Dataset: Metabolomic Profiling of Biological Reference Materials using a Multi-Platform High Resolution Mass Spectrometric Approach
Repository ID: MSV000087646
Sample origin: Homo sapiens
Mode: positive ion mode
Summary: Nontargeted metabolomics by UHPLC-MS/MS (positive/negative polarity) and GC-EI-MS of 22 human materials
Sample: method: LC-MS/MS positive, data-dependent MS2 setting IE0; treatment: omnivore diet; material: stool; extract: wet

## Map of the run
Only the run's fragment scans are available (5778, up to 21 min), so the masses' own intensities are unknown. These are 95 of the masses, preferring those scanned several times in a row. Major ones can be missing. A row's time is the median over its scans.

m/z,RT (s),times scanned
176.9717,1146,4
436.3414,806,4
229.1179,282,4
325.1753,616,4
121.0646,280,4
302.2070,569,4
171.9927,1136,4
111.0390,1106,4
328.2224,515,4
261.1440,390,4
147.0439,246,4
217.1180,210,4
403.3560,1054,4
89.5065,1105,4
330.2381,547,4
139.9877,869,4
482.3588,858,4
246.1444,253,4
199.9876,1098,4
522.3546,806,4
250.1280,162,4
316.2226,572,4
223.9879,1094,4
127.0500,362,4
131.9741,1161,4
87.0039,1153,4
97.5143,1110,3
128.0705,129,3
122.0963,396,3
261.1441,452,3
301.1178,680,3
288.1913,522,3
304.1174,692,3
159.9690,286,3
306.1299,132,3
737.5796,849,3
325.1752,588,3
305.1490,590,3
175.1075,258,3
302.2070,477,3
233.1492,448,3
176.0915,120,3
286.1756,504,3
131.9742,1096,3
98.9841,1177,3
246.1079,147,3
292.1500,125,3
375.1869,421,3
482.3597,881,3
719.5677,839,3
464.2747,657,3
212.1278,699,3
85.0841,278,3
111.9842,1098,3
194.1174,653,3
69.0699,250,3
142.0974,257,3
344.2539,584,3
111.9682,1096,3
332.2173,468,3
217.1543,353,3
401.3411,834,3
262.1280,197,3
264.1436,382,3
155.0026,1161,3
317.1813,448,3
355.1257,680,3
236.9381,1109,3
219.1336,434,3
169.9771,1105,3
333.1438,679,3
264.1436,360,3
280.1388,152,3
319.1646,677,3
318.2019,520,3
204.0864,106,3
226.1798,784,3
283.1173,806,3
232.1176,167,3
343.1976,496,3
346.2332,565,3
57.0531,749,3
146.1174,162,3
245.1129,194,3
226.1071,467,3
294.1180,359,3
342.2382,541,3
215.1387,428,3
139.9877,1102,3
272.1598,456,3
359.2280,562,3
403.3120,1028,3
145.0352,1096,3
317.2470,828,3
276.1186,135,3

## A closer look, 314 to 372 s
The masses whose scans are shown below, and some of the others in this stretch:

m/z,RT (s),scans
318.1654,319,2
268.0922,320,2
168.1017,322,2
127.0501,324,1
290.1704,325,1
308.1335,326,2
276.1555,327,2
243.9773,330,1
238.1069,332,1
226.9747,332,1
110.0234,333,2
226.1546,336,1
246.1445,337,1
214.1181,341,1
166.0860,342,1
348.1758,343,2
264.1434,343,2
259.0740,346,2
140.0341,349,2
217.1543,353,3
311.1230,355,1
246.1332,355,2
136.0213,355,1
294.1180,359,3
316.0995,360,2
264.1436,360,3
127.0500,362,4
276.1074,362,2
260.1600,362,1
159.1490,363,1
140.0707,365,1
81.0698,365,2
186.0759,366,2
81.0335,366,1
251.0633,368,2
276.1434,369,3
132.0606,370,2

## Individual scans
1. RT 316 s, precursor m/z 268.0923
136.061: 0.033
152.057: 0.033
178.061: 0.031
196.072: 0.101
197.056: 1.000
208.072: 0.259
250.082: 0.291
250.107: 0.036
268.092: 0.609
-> Best ion formula, uncertain: C11H14N3O5+.
Peaks: 196.072: C8H10N3O3+ (loss of C3H4O2); 197.056: C8H9N2O4+ (loss of C3H5NO); 208.072: C9H10N3O3+ (loss of C2H4O2); 250.082: C11H12N3O4+ (loss of H2O); 268.092: precursor

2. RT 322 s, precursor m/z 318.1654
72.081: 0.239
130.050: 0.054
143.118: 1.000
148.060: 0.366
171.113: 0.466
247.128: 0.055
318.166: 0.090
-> Tentatively Ala-Val-Glu, CC(N)C(=O)NC(C(=O)NC(CCC(=O)O)C(=O)O)C(C)C or a related isomer (C13H23N3O6, [M+H]+). Likely class: Polypeptides.
Peaks: 72.081: C4H10N+; 130.050: C5H8NO3+; 143.118: C7H15N2O+; 148.060: C5H10NO4+; 171.113: C8H15N2O2+; 247.128: C10H19N2O5+ (loss of C3H5NO); 318.166: precursor
Ranked candidates for C13H23N3O6 [M+H]+: Ala-Val-Glu, CC(N)C(=O)NC(C(=O)NC(CCC(=O)O)C(=O)O)C(C)C, p=0.29; not listed, p=0.71

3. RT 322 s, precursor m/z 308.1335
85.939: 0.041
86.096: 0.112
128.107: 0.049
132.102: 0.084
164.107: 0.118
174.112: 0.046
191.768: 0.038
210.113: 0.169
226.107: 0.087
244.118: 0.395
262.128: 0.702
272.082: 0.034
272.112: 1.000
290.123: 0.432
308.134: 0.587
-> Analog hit: a known compound | CC(C)CC(NC(C=O)C(O)C(O)C(O)CO)C(=O)O | [M+H]+ | delta +13.9793 | +O -H2. Likely C12H21NO8, observed as [M+H]+. The scaffold is a hypothesis.
Peaks: 86.096: C5H12N+; 128.107: C7H14NO+; 132.102: C6H14NO2+; 164.107: C10H14NO+; 174.112: C8H16NO3+; 210.113: C11H16NO3+; 226.107: C11H16NO4+; 244.118: C11H18NO5+ (loss of CH2O2 + H2O); 262.128: C11H20NO6+ (loss of CH2O2); 272.112: C12H18NO6+ (loss of 2 H2O); 290.123: C12H20NO7+ (loss of H2O); 308.134: precursor

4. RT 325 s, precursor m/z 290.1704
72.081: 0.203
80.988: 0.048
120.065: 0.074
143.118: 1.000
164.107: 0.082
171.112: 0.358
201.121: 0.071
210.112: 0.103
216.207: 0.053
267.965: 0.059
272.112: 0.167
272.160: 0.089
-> Likely formula C12H23N3O5 ([M+H]+, ion C12H24N3O5+).
Peaks: 72.081: C4H10N+; 120.065: C4H10NO3+; 143.118: C7H15N2O+; 164.107: C10H14NO+; 171.112: C8H15N2O2+; 210.112: C11H16NO3+; 272.160: C12H22N3O4+ (loss of H2O)
Ranked candidates for C12H23N3O5 [M+H]+: Ala-Val-Thr, CC(N)C(=O)NC(C(=O)NC(C(=O)O)C(C)O)C(C)C, p=0.29; Val-Ala-Thr, CC(NC(=O)C(N)C(C)C)C(=O)NC(C(=O)O)C(C)O, p=0.06; not listed, p=0.65

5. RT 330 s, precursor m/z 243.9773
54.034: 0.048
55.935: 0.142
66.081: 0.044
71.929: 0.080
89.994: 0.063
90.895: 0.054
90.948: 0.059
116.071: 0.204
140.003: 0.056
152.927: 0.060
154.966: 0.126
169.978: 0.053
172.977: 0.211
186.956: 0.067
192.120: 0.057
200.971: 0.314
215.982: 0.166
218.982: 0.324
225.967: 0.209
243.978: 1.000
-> Reads as inorganic or metal-containing ion.

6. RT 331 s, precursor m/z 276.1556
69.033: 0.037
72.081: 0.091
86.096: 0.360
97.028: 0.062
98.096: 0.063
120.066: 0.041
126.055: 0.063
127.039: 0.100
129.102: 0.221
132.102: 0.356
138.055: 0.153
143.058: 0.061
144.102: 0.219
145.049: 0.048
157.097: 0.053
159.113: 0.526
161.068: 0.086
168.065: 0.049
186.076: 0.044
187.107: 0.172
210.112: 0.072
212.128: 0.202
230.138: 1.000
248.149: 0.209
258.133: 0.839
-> Best ion formula, uncertain: C11H22N3O5+.

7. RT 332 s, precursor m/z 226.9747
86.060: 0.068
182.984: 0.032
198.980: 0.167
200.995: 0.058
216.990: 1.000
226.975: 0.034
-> Losses from the precursor: CO to 198.980.

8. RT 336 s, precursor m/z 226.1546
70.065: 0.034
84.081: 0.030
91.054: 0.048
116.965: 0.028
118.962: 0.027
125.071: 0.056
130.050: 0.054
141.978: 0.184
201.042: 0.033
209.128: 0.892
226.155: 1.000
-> Likely formula C11H19N3O2 ([M+H]+, ion C11H20N3O2+).
Peaks: 91.054: C7H7+; 125.071: C6H9N2O+; 209.128: C11H17N2O2+ (loss of NH3); 226.155: precursor

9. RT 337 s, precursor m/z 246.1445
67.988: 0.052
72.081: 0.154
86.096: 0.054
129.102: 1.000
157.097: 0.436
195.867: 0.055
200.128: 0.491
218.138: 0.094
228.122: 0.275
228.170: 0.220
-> Likely formula C10H19N3O4 ([M+H]+, ion C10H20N3O4+).
Peaks: 72.081: C4H10N+; 86.096: C5H12N+; 129.102: C6H13N2O+; 157.097: C7H13N2O2+ (loss of C3H7NO2)

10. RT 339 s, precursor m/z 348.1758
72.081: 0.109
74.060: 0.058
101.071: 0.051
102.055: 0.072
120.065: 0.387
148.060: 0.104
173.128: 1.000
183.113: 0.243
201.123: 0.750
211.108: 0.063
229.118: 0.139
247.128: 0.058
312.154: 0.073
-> Tentatively Thr-Val-Glu, CC(C)C(NC(=O)C(N)C(C)O)C(=O)NC(CCC(=O)O)C(=O)O or a related isomer (C14H25N3O7, [M+H]+).
Peaks: 72.081: C4H10N+; 74.060: C3H8NO+; 101.071: C4H9N2O+; 102.055: C4H8NO2+; 120.065: C4H10NO3+; 148.060: C5H10NO4+; 173.128: C8H17N2O2+; 183.113: C9H15N2O2+; 201.123: C9H17N2O3+; 211.108: C10H15N2O3+; 229.118: C10H17N2O4+; 247.128: C10H19N2O5+; 312.154: C14H22N3O5+ (loss of 2 H2O)
Ranked candidates for C14H25N3O7 [M+H]+: Thr-Val-Glu, CC(C)C(NC(=O)C(N)C(C)O)C(=O)NC(CCC(=O)O)C(=O)O, p=0.32; not listed, p=0.68

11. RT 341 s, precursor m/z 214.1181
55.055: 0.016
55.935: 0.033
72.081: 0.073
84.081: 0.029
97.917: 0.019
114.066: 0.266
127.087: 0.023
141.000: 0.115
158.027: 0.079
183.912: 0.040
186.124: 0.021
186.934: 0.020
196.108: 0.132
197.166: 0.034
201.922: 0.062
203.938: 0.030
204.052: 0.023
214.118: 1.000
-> Best ion formula, uncertain: C9H16N3O3+.
Peaks: 55.055: C4H7+; 72.081: C4H10N+; 84.081: C5H10N+; 114.066: C4H8N3O+; 127.087: C6H11N2O+ (loss of C3H5NO2); 186.124: C8H16N3O2+ (loss of CO); 196.108: C9H14N3O2+ (loss of H2O); 214.118: precursor

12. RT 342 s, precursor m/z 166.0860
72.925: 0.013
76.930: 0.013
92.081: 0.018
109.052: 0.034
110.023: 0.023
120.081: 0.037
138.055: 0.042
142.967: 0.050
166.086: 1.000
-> Likely formula C9H11NO2 ([M+H]+, ion C9H12NO2+).
Peaks: 109.052: C6H7NO+•; 110.023: C5H4NO2+ (loss of C4H8); 120.081: C8H10N+ (loss of CH2O2); 138.055: C7H8NO2+ (loss of C2H4); 166.086: precursor

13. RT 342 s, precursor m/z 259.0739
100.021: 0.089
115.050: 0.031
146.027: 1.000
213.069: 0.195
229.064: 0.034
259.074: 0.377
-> Best ion formula, uncertain: C10H15N2O4S+.
Peaks: 100.021: C4H6NS+; 146.027: C5H8NO2S+; 213.069: C9H13N2O2S+ (loss of CH2O2); 259.074: precursor

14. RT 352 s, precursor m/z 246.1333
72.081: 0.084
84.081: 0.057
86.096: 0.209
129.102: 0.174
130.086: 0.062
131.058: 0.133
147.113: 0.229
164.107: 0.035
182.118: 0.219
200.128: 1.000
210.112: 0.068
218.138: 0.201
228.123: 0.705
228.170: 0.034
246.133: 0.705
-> The ion is C11H20NO5+. Likely class: Carboxylic acids and derivatives.
Peaks: 72.081: C4H10N+; 84.081: C5H10N+; 86.096: C5H12N+; 130.086: C6H12NO2+; 182.118: C10H16NO2+ (loss of CH2O2 + H2O); 200.128: C10H18NO3+ (loss of CH2O2); 210.112: C11H16NO3+ (loss of 2 H2O); 218.138: C10H20NO4+ (loss of CO); 228.123: C11H18NO4+ (loss of H2O); 246.133: precursor

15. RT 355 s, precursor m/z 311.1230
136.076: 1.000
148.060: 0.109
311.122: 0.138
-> Tentatively tyrosylglutamic acid, NC(Cc1ccc(O)cc1)C(=O)NC(CCC(=O)O)C(=O)O or a related isomer (C14H18N2O6, [M+H]+). Likely class: Carboxylic acids and derivatives.
Peaks: 136.076: C8H10NO+; 148.060: C5H10NO4+; 311.122: precursor
Ranked candidates for C14H18N2O6 [M+H]+: tyrosylglutamic acid, NC(Cc1ccc(O)cc1)C(=O)NC(CCC(=O)O)C(=O)O, p=0.40; not listed, p=0.60

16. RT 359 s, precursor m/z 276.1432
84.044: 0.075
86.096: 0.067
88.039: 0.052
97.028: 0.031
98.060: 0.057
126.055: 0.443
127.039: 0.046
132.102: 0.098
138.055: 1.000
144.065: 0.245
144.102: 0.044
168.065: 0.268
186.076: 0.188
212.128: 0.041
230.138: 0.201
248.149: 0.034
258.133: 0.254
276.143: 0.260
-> The ion is C12H22NO6+.
Peaks: 84.044: C4H6NO+; 86.096: C5H12N+; 88.039: C3H6NO2+; 98.060: C5H8NO+; 126.055: C6H8NO2+; 127.039: C6H7O3+; 132.102: C6H14NO2+; 138.055: C7H8NO2+; 144.065: C6H10NO3+; 144.102: C7H14NO2+; 186.076: C8H12NO4+ (loss of C4H10O2); 212.128: C11H18NO3+ (loss of CH2O2 + H2O); 230.138: C11H20NO4+ (loss of CH2O2); 258.133: C12H20NO5+ (loss of H2O); 276.143: precursor

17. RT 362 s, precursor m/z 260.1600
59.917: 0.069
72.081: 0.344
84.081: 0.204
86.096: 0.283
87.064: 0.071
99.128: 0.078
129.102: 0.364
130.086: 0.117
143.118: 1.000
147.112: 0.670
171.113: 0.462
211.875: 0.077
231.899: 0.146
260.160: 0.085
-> Likely formula C11H21N3O4 ([M+H]+, ion C11H22N3O4+). Likely class: Carboxylic acids and derivatives.
Peaks: 72.081: C4H10N+; 84.081: C5H10N+; 86.096: C5H12N+; 129.102: C6H13N2O+; 130.086: C6H12NO2+; 143.118: C7H15N2O+; 147.112: C6H15N2O2+; 171.113: C8H15N2O2+ (loss of C3H7NO2); 260.160: precursor
Ranked candidates for C11H21N3O4 [M+H]+: Gly-Ile-Ala, CCC(C)C(NC(=O)CN)C(=O)NC(C)C(=O)O, p=0.16; Gly-Leu-Ala, CC(C)CC(NC(=O)CN)C(=O)NC(C)C(=O)O, p=0.09; not listed, p=0.75

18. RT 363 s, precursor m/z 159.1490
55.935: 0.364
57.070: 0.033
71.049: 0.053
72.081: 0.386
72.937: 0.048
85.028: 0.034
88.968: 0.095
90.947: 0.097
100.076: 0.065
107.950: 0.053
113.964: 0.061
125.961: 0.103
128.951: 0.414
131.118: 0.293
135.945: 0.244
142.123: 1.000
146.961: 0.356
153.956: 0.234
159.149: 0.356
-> Likely formula C8H18N2O ([M+H]+, ion C8H19N2O+).

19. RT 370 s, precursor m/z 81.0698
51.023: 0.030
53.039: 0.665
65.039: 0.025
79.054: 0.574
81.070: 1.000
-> The ion is C6H9+.
Peaks: 51.023: C4H3+ (loss of C2H6); 53.039: C4H5+ (loss of C2H4); 81.070: precursor

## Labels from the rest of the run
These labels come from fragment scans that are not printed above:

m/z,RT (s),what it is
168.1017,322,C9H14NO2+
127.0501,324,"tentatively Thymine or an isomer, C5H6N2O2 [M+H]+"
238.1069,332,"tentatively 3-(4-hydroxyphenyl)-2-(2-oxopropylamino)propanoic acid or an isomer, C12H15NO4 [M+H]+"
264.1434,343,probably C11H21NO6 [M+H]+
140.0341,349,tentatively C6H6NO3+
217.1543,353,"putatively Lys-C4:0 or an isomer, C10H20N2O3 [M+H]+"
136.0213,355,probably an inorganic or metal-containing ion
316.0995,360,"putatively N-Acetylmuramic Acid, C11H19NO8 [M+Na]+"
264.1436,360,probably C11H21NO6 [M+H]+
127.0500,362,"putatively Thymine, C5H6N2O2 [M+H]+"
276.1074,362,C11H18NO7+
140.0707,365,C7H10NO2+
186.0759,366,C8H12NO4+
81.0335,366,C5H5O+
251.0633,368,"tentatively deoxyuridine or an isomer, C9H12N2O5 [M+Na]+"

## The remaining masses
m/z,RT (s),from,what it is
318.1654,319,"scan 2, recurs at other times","tentatively Ala-Val-Glu or an isomer, C13H23N3O6 [M+H]+ (perhaps background, or a peak's tail)"
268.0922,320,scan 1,tentatively C11H14N3O5+
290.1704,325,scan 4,probably C12H23N3O5 [M+H]+
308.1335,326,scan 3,probably C12H21NO8 [M+H]+
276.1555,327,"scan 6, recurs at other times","tentatively C11H22N3O5+ (perhaps background, or a peak's tail)"
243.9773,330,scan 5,probably an inorganic or metal-containing ion
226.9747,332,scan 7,unknown
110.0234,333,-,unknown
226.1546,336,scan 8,probably C11H19N3O2 [M+H]+
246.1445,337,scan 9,probably C10H19N3O4 [M+H]+
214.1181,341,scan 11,tentatively C9H16N3O3+
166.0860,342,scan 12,probably C9H11NO2 [M+H]+
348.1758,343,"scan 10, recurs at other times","tentatively Thr-Val-Glu or an isomer, C14H25N3O7 [M+H]+ (perhaps background, or a peak's tail)"
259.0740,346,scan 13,tentatively C10H15N2O4S+
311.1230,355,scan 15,"tentatively tyrosylglutamic acid or an isomer, C14H18N2O6 [M+H]+"
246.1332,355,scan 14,C11H20NO5+
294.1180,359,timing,probably [M+H]+ of the molecule that gives 316.0995 (putatively N-Acetylmuramic Acid)
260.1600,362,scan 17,probably C11H21N3O4 [M+H]+
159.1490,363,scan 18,probably C8H18N2O [M+H]+
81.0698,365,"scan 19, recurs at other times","C6H9+ (perhaps background, or a peak's tail)"
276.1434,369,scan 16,C12H22NO6+
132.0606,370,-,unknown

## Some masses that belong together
- At 360 s, 2 masses probably come from one molecule, putatively N-Acetylmuramic Acid (C11H19NO8): 316.0995 [M+Na]+ and 294.1180 [M+H]+.